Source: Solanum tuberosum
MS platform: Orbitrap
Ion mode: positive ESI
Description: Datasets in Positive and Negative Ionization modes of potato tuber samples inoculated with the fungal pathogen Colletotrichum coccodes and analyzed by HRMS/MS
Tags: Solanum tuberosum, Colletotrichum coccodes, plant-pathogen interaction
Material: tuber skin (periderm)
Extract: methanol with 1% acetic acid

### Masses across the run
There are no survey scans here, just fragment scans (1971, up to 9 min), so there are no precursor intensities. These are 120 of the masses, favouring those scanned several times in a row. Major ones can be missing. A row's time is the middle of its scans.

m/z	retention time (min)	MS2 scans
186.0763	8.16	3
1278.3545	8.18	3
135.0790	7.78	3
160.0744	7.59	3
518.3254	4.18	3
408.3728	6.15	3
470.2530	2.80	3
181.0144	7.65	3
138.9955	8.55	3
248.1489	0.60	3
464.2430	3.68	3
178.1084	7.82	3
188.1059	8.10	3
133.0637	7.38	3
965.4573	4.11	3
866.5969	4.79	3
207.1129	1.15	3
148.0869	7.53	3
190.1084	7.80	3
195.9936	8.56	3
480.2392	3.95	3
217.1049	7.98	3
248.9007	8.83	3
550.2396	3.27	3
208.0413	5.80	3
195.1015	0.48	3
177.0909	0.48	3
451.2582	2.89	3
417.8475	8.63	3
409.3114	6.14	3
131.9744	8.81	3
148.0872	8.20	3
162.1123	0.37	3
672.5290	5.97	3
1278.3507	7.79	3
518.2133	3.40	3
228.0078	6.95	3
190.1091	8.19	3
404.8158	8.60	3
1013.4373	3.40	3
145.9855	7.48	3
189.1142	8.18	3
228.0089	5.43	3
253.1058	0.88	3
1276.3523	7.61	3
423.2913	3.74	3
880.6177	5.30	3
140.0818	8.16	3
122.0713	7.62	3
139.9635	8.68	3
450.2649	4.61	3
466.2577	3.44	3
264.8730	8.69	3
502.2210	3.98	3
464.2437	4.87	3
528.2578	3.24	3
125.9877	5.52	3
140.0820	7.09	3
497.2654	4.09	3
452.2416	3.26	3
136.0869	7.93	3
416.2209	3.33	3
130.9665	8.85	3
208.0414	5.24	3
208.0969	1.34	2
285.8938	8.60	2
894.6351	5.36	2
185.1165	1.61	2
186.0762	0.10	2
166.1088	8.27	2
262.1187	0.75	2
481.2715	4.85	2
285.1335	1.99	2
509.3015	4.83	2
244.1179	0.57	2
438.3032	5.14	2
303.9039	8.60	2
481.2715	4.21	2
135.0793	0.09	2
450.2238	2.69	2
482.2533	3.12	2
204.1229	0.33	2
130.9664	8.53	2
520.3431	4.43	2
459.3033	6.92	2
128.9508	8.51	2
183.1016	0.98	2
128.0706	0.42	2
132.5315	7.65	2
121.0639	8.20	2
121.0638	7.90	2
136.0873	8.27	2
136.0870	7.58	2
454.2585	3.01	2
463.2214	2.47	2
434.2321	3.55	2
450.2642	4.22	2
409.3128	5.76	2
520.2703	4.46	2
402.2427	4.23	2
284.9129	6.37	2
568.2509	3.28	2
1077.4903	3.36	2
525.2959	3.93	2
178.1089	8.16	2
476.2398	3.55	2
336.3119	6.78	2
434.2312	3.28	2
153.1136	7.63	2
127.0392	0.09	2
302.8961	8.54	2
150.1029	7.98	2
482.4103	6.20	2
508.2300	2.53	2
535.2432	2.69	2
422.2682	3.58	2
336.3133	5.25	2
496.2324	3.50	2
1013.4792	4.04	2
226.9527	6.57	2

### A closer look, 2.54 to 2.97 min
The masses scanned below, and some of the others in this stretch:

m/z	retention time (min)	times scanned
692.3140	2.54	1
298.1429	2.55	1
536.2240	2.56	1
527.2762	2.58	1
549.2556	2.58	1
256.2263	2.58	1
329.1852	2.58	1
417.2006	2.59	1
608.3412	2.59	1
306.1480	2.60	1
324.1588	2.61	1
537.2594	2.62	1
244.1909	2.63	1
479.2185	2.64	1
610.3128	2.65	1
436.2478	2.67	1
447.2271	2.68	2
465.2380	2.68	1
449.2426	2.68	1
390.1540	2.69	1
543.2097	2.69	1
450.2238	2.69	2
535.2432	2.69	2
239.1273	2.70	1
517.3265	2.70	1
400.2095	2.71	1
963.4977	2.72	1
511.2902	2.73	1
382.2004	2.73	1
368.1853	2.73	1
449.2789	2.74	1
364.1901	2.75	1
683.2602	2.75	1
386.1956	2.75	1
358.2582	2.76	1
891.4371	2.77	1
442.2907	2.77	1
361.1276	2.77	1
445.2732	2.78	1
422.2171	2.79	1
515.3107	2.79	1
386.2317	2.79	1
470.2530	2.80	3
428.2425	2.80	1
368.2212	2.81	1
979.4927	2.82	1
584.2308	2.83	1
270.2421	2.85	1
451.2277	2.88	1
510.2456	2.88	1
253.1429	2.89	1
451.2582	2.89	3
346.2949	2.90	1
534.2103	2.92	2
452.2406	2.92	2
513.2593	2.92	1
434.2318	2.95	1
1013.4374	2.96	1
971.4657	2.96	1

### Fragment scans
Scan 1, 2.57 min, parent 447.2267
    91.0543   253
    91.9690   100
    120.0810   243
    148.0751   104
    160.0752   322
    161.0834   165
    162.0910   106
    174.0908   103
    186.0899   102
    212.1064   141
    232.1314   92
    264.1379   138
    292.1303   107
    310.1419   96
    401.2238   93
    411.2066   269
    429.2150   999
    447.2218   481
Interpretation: Likely formula C27H30N2O4 ([M+H]+, ion C27H31N2O4+). (p = 0.73).
Peaks:
91.0543 C7H7+
120.0810 C8H10N+
148.0751 C9H10NO+
160.0752 C10H10NO+
161.0834 C10H11NO+•
162.0910 C10H12NO+
174.0908 C11H12NO+
212.1064 C14H14NO+
264.1379 C18H18NO+
401.2238 C26H29N2O2+
411.2066 C27H27N2O2+

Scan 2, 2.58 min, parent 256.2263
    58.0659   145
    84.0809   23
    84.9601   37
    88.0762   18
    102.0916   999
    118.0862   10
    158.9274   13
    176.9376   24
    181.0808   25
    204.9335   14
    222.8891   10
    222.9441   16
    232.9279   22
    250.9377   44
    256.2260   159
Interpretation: Likely formula C15H29NO2 ([M+H]+, ion C15H30NO2+). (p = 0.96).
Candidates for C15H29NO2 [M+H]+, with the chance of each:
CN(C)CC1COC2(CCC(C(C)(C)C)CC2)O1 0.18
CCNCC1COC2(CCC(C(C)(C)C)CC2)O1 0.16
other 0.66
Peaks:
58.0659 C3H8N+
102.0916 C5H12NO+
256.2260 C15H30NO2+ precursor

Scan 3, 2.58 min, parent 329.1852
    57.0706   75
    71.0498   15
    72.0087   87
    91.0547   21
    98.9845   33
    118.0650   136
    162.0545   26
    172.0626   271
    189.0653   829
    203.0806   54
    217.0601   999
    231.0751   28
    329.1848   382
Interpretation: Likely formula C19H24N2O3 ([M+H]+, ion C19H25N2O3+). (p = 0.93).
Peaks:
57.0706 C4H9+
72.0087 C2H2NO2+
118.0650 C8H8N+
172.0626 C10H8N2O+•
189.0653 C10H9N2O2+
217.0601 C11H9N2O3+
329.1848 C19H25N2O3+ precursor

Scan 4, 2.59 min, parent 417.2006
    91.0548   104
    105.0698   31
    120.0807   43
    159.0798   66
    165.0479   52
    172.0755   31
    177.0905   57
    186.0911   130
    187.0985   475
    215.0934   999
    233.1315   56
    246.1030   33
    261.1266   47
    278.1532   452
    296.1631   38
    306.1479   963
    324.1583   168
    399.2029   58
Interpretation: Ion formula probably C22H29N2O6+. This ion alone may not settle the call. (p = 0.62).
Peaks:
91.0548 C7H7+
120.0807 C8H10N+
177.0905 C11H13O2+
186.0911 C12H12NO+
187.0985 C12H13NO+•
215.0934 C10H15O5+
261.1266 C19H17O+
278.1532 C19H20NO+
324.1583 C17H24O6+•

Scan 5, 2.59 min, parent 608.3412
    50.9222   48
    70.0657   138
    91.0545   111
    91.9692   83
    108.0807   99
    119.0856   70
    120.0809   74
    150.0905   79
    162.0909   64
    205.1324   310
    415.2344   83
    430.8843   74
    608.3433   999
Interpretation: Low-mass fragments fit 120.0809 C8H10N+, 119.0856 C9H11+, 108.0807 C7H10N+, 91.0545 C7H7+, 70.0657 C4H8N+.

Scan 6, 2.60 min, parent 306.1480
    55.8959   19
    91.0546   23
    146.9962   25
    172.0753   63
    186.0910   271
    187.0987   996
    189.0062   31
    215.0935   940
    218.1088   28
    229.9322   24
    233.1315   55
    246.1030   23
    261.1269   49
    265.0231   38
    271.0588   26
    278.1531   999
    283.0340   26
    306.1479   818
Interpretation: Ion formula probably C20H20NO2+. (p = 0.78).
Peaks:
172.0753 C11H10NO+
186.0910 C12H12NO+
187.0987 C12H13NO+•
215.0935 C13H13NO2+•
261.1269 C19H17O+
278.1531 C19H20NO+
306.1479 C20H20NO2+ precursor

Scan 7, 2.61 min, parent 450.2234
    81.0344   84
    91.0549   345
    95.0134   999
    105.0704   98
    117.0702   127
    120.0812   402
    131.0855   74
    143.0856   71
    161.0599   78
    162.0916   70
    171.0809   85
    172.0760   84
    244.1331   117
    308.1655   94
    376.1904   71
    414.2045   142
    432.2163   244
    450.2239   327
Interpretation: Ion formula probably C27H32NO5+. (p = 0.78).
Peaks:
81.0344 C5H5O+
91.0549 C7H7+
95.0134 C5H3O2+
105.0704 C8H9+
117.0702 C9H9+
120.0812 C8H10N+
131.0855 C10H11+
143.0856 C11H11+
161.0599 C10H9O2+
162.0916 C10H12NO+
171.0809 C12H11O+
172.0760 C11H10NO+
244.1331 C15H18NO2+
308.1655 C20H22NO2+
376.1904 C24H26NO3+
432.2163 C27H30NO4+
450.2239 C27H32NO5+ precursor

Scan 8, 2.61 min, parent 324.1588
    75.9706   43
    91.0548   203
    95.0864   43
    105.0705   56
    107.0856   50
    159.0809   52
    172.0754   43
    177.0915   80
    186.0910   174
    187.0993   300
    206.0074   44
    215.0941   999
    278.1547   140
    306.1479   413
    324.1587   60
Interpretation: The ion is C20H22NO3+. (p = 0.99).
Peaks:
91.0548 C7H7+
95.0864 C7H11+
105.0705 C8H9+
107.0856 C8H11+
159.0809 C11H11O+
172.0754 C11H10NO+
177.0915 C11H13O2+
186.0910 C12H12NO+
187.0993 C12H13NO+•
215.0941 C13H13NO2+•
278.1547 C19H20NO+
306.1479 C20H20NO2+
324.1587 C20H22NO3+ precursor

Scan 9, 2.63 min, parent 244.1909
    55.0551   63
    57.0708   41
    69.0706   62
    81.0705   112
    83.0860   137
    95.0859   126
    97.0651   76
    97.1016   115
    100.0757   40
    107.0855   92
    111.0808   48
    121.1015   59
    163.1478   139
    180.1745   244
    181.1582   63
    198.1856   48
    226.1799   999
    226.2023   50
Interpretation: Likely formula C13H25NO3 ([M+H]+, ion C13H26NO3+). (p = 0.97).
Candidates for C13H25NO3 [M+H]+, with the chance of each:
13-amino-13-oxotridecanoic acid, NC(=O)CCCCCCCCCCCC(=O)O (in silico) 0.21
other 0.79
Peaks:
55.0551 C4H7+
57.0708 C4H9+
69.0706 C5H9+
81.0705 C6H9+
83.0860 C6H11+
95.0859 C7H11+
97.0651 C6H9O+
97.1016 C7H13+
100.0757 C5H10NO+
107.0855 C8H11+
111.0808 C7H11O+
121.1015 C9H13+
163.1478 C12H19+
180.1745 C12H22N+
181.1582 C12H21O+
198.1856 C12H24NO+
226.1799 C13H24NO2+

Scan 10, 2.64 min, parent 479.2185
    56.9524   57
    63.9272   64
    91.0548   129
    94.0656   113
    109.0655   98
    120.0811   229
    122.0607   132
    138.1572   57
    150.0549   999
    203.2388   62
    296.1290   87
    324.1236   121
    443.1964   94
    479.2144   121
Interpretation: Likely formula C27H30N2O6 ([M+H]+, ion C27H31N2O6+). (p = 0.93).
Peaks:
91.0548 C7H7+
94.0656 C6H8N+
109.0655 C7H9O+
120.0811 C8H10N+
122.0607 C7H8NO+
150.0549 C8H8NO2+
296.1290 C18H18NO3+
324.1236 C19H18NO4+
443.1964 C27H27N2O4+
479.2144 C27H31N2O6+ precursor

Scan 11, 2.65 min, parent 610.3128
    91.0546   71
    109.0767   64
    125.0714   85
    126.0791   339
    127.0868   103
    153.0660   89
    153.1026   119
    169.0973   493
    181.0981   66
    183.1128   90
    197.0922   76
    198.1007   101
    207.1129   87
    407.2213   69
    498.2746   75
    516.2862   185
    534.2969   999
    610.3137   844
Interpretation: Low-mass fragments fit 109.0767 C6H9N2+, 91.0546 C7H7+.

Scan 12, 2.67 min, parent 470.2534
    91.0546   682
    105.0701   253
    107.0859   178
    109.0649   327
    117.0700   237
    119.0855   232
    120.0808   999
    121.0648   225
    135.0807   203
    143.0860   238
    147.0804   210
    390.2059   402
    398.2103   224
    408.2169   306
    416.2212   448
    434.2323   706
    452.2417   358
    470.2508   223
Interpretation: Likely formula C27H35NO6 ([M+H]+, ion C27H36NO6+). (p = 0.86).
Candidates for C27H35NO6 [M+H]+, with the chance of each:
CC(CC=CC1C2OC2(C)C(C)C2C(Cc3ccccc3)NC(=O)C12O)C(=O)C(C)(O)CC=O (in silico) 0.12
other 0.88
Peaks:
91.0546 C7H7+
105.0701 C8H9+
107.0859 C8H11+
109.0649 C7H9O+
117.0700 C9H9+
119.0855 C9H11+
120.0808 C8H10N+
121.0648 C8H9O+
135.0807 C9H11O+
143.0860 C11H11+
147.0804 C10H11O+
390.2059 C25H28NO3+
408.2169 C25H30NO4+
434.2323 C27H32NO4+
452.2417 C27H34NO5+
470.2508 C27H36NO6+ precursor

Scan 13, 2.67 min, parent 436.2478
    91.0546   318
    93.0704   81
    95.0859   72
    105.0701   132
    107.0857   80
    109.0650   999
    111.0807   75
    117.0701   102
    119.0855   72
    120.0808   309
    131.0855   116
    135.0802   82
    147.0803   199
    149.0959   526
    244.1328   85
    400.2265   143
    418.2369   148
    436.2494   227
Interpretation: The ion is C27H34NO4+. (p = 1.00).
Peaks:
91.0546 C7H7+
93.0704 C7H9+
95.0859 C7H11+
105.0701 C8H9+
107.0857 C8H11+
109.0650 C7H9O+
111.0807 C7H11O+
117.0701 C9H9+
119.0855 C9H11+
120.0808 C8H10N+
131.0855 C10H11+
135.0802 C9H11O+
147.0803 C10H11O+
149.0959 C10H13O+
244.1328 C15H18NO2+
400.2265 C27H30NO2+
418.2369 C27H32NO3+
436.2494 C27H34NO4+ precursor

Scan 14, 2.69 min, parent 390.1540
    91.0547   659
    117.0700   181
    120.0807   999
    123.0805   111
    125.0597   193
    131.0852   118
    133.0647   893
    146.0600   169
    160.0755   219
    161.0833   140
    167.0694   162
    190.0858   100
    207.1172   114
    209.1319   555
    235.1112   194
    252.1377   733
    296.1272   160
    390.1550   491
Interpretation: Ranked ion formulas (unconfirmed): C20H24NO7+, score 0.74. If C20H24NO7+: fragments: 252.1377 C17H18NO+, 235.1112 C17H15O+, 209.1319 C16H17+, 207.1172 C16H15+, 190.0858 C11H12NO2+, 160.0755 C10H10NO+, 146.0600 C9H8NO+, 133.0647 C9H9O+, 131.0852 C10H11+, 125.0597 C7H9O2+, 123.0805 C8H11O+, 120.0807 C8H10N+, 117.0700 C9H9+, 91.0547 C7H7+.

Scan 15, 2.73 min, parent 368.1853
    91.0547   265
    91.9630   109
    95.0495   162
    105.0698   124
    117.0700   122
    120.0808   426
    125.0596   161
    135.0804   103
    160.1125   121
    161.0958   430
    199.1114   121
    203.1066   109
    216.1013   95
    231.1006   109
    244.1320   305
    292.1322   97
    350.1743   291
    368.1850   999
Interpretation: Likely formula C22H25NO4 ([M+H]+, ion C22H26NO4+). (p = 0.84).
Peaks:
91.0547 C7H7+
95.0495 C6H7O+
105.0698 C8H9+
117.0700 C9H9+
120.0808 C8H10N+
125.0596 C7H9O2+
135.0804 C9H11O+
160.1125 C11H14N+
161.0958 C11H13O+
199.1114 C14H15O+
203.1066 C13H15O2+
216.1013 C13H14NO2+
292.1322 C19H18NO2+
350.1743 C22H24NO3+
368.1850 C22H26NO4+ precursor

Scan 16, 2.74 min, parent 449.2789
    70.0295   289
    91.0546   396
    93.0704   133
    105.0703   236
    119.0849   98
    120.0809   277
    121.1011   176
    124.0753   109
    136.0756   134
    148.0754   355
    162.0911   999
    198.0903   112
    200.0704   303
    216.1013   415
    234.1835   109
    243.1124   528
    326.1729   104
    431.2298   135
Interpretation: Low-mass fragments fit 121.1011 C9H13+, 120.0809 C8H10N+, 105.0703 C8H9+, 93.0704 C7H9+, 91.0546 C7H7+, 70.0295 C3H4NO+.

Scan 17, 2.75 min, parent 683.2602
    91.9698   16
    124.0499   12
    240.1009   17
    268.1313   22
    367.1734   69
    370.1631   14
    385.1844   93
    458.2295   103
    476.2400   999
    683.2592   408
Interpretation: Ranked ion formulas (unconfirmed): C30H45N4O10P2+, score 0.11.

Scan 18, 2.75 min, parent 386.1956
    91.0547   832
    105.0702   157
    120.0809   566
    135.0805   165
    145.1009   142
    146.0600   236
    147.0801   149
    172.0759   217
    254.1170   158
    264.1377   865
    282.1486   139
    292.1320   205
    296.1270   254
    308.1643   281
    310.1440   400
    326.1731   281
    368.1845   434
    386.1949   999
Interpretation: Likely formula C22H27NO5 ([M+H]+, ion C22H28NO5+). (p = 0.81).
Peaks:
91.0547 C7H7+
105.0702 C8H9+
120.0809 C8H10N+
135.0805 C9H11O+
145.1009 C11H13+
146.0600 C9H8NO+
147.0801 C10H11O+
172.0759 C11H10NO+
254.1170 C16H16NO2+
264.1377 C18H18NO+
282.1486 C18H20NO2+
292.1320 C16H20O5+•
308.1643 C20H22NO2+
310.1440 C19H20NO3+
368.1845 C22H26NO4+
386.1949 C22H28NO5+ precursor

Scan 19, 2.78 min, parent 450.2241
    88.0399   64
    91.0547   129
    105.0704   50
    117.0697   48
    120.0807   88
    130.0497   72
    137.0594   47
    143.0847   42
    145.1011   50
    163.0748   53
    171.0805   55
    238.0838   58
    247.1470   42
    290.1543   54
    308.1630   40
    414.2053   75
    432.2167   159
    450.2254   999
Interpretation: Ranked ion formulas (unconfirmed): C22H32N3O7+, score 0.72. The first would be C22H31N3O7 as [M+H]+. If C22H32N3O7+: fragments: 432.2167 C22H30N3O6+, 414.2053 C22H28N3O5+, 290.1543 C20H20NO+, 238.0838 C10H12N3O4+, 171.0805 C12H11O+, 145.1011 C11H13+, 137.0594 C8H9O2+, 130.0497 C5H8NO3+, 120.0807 C8H10N+, 117.0697 C9H9+, 105.0704 C8H9+, 91.0547 C7H7+, 88.0399 C3H6NO2+. Neutral losses: H2O to 432.2167, 2 H2O to 414.2053, C8H13NO5 to 247.1470.

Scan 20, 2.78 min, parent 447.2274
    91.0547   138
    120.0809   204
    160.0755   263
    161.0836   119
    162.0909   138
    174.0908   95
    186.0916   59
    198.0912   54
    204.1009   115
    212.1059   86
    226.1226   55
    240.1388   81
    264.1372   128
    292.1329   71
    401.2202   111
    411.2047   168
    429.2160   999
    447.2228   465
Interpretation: Likely formula C27H30N2O4 ([M+H]+, ion C27H31N2O4+). (p = 0.75).
Peaks:
91.0547 C7H7+
120.0809 C8H10N+
160.0755 C10H10NO+
161.0836 C10H11NO+•
162.0909 C10H12NO+
174.0908 C11H12NO+
186.0916 C12H12NO+
198.0912 C13H12NO+
226.1226 C15H16NO+
240.1388 C16H18NO+
264.1372 C15H20O4+•
292.1329 C19H18NO2+
429.2160 C27H29N2O3+

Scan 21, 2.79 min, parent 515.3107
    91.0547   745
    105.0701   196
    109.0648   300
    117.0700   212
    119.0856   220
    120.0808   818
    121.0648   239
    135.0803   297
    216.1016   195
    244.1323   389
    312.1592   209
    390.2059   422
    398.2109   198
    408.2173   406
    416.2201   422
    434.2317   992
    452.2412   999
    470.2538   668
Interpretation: Likely formula C29H39NO6 ([M+NH4]+, ion C29H43N2O6+). (p = 0.78).
Peaks:
91.0547 C7H7+
105.0701 C8H9+
109.0648 C7H9O+
117.0700 C9H9+
119.0856 C9H11+
120.0808 C8H10N+
121.0648 C8H9O+
135.0803 C9H11O+
216.1016 C13H14NO2+
312.1592 C19H22NO3+
390.2059 C22H30O6+•
398.2109 C27H28NO2+
416.2201 C24H32O6+•
434.2317 C27H32NO4+
470.2538 C27H36NO6+

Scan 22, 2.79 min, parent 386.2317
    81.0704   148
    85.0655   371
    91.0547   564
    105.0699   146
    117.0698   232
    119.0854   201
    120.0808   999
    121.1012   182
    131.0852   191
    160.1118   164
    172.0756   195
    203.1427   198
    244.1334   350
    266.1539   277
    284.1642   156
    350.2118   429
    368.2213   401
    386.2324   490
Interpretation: The ion is C23H32NO4+. (p = 1.00).
Peaks:
81.0704 C6H9+
85.0655 C5H9O+
91.0547 C7H7+
105.0699 C8H9+
117.0698 C9H9+
119.0854 C9H11+
120.0808 C8H10N+
121.1012 C9H13+
131.0852 C10H11+
160.1118 C11H14N+
172.0756 C11H10NO+
203.1427 C14H19O+
244.1334 C15H18NO2+
266.1539 C18H20NO+
284.1642 C18H22NO2+
350.2118 C23H28NO2+
368.2213 C23H30NO3+
386.2324 C23H32NO4+ precursor

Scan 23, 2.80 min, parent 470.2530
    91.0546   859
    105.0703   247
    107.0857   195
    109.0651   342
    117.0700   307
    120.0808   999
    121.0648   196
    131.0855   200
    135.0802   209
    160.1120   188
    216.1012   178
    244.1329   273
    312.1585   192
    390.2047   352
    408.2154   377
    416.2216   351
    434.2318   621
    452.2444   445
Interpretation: Likely formula C27H35NO6 ([M+H]+, ion C27H36NO6+). (p = 0.86).
Candidates for C27H35NO6 [M+H]+, with the chance of each:
CC(CC=CC1C2OC2(C)C(C)C2C(Cc3ccccc3)NC(=O)C12O)C(=O)C(C)(O)CC=O (in silico) 0.12
other 0.88
Peaks:
91.0546 C7H7+
105.0703 C8H9+
107.0857 C8H11+
109.0651 C7H9O+
117.0700 C9H9+
120.0808 C8H10N+
121.0648 C8H9O+
131.0855 C10H11+
135.0802 C9H11O+
160.1120 C11H14N+
216.1012 C13H14NO2+
244.1329 C15H18NO2+
390.2047 C22H30O6+•
416.2216 C27H30NO3+
434.2318 C27H32NO4+
452.2444 C27H34NO5+

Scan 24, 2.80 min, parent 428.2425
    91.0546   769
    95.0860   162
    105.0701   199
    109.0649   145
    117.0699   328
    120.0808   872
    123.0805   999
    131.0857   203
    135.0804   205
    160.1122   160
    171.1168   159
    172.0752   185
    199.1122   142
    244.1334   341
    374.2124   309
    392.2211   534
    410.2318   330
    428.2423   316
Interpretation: The ion is C25H34NO5+. (p = 1.00).
Peaks:
91.0546 C7H7+
95.0860 C7H11+
105.0701 C8H9+
109.0649 C7H9O+
117.0699 C9H9+
120.0808 C8H10N+
123.0805 C8H11O+
131.0857 C10H11+
135.0804 C9H11O+
160.1122 C11H14N+
171.1168 C13H15+
172.0752 C11H10NO+
199.1122 C14H15O+
244.1334 C15H18NO2+
374.2124 C25H28NO2+
392.2211 C25H30NO3+
410.2318 C25H32NO4+
428.2423 C25H34NO5+ precursor

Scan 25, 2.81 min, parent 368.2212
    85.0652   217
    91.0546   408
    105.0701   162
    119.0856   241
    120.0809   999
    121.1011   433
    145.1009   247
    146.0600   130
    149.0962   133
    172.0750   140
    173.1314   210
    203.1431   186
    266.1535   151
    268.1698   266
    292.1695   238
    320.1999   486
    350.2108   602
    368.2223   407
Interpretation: Ion formula probably C23H30NO3+. (p = 0.83).
Peaks:
85.0652 C5H9O+
91.0546 C7H7+
105.0701 C8H9+
119.0856 C9H11+
120.0809 C8H10N+
121.1011 C9H13+
145.1009 C11H13+
146.0600 C9H8NO+
149.0962 C10H13O+
203.1431 C14H19O+
266.1535 C18H20NO+
268.1698 C18H22NO+
292.1695 C20H22NO+
320.1999 C22H26NO+
350.2108 C23H28NO2+
368.2223 C23H30NO3+ precursor

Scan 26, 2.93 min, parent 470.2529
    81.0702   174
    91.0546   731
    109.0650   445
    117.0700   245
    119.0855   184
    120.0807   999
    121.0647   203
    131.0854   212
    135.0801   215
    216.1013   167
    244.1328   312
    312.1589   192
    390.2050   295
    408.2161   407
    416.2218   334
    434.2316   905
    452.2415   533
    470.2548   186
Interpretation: Likely formula C27H35NO6 ([M+H]+, ion C27H36NO6+). (p = 0.86).
Candidates for C27H35NO6 [M+H]+, with the chance of each:
CC(CC=CC1C2OC2(C)C(C)C2C(Cc3ccccc3)NC(=O)C12O)C(=O)C(C)(O)CC=O (in silico) 0.12
other 0.88
Peaks:
81.0702 C6H9+
91.0546 C7H7+
109.0650 C7H9O+
117.0700 C9H9+
119.0855 C9H11+
120.0807 C8H10N+
121.0647 C8H9O+
131.0854 C10H11+
135.0801 C9H11O+
216.1013 C13H14NO2+
244.1328 C15H18NO2+
312.1589 C19H22NO3+
408.2161 C25H30NO4+
416.2218 C27H30NO3+
434.2316 C27H32NO4+
470.2548 C27H36NO6+ precursor

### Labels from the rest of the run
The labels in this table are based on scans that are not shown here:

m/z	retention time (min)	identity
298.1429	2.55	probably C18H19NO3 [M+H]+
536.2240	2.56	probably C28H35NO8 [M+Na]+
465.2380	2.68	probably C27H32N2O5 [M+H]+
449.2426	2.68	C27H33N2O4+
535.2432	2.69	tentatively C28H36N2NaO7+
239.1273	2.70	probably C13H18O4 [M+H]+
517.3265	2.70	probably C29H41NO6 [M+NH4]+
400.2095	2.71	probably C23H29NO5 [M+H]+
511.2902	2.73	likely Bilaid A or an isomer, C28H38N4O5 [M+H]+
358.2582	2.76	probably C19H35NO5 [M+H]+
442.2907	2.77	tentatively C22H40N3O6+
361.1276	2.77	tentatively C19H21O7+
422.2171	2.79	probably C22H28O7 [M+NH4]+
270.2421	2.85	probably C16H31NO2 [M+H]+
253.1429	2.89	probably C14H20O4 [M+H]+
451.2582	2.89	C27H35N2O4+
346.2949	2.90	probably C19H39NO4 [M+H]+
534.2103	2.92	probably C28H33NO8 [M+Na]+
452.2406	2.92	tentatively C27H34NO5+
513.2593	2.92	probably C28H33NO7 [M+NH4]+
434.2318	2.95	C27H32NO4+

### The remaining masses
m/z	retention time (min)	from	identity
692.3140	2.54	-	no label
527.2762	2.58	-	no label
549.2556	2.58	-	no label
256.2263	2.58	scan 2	probably C15H29NO2 [M+H]+
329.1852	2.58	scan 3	probably C19H24N2O3 [M+H]+
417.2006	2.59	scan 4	tentatively C22H29N2O6+
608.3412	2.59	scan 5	no label
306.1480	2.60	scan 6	tentatively C20H20NO2+
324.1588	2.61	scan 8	C20H22NO3+
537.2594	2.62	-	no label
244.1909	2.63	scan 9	probably C13H25NO3 [M+H]+
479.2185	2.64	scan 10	probably C27H30N2O6 [M+H]+
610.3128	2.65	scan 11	no label
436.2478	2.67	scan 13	C27H34NO4+
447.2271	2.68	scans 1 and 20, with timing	probably [M+H-H2O]+ of the molecule that gives 465.2380 (C27H32N2O5)
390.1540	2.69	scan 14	no label
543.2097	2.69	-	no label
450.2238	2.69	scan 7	tentatively C27H32NO5+
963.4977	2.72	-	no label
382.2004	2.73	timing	probably [M+H-H2O]+ of the molecule that gives 400.2095 (C23H29NO5)
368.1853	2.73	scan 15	probably C22H25NO4 [M+H]+
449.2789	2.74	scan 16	no label
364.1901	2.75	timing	probably [M+H-2H2O]+ of the molecule that gives 400.2095 (C23H29NO5)
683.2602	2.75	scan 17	no label
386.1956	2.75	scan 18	probably C22H27NO5 [M+H]+
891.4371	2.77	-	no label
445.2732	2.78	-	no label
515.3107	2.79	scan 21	probably C29H39NO6 [M+NH4]+
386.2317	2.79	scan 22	C23H32NO4+
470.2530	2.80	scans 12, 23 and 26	probably C27H35NO6 [M+H]+
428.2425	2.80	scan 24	C25H34NO5+
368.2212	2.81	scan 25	tentatively C23H30NO3+
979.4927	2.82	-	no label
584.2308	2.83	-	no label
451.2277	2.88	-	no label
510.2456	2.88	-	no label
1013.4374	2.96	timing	probably [2M+Na]+ of the molecule that gives 513.2593 (C28H33NO7)
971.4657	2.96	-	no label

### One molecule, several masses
- At 2.68 min, 2 masses probably come from one molecule, C27H32N2O5: 465.2380 [M+H]+ and 447.2271 [M+H-H2O]+.
- At 2.71 min, 3 masses probably come from one molecule, C23H29NO5: 400.2095 [M+H]+, 382.2004 [M+H-H2O]+ and 364.1901 [M+H-2H2O]+.
- At 2.92 min, 2 masses probably come from one molecule, C28H33NO7: 513.2593 [M+NH4]+ and 1013.4374 [2M+Na]+.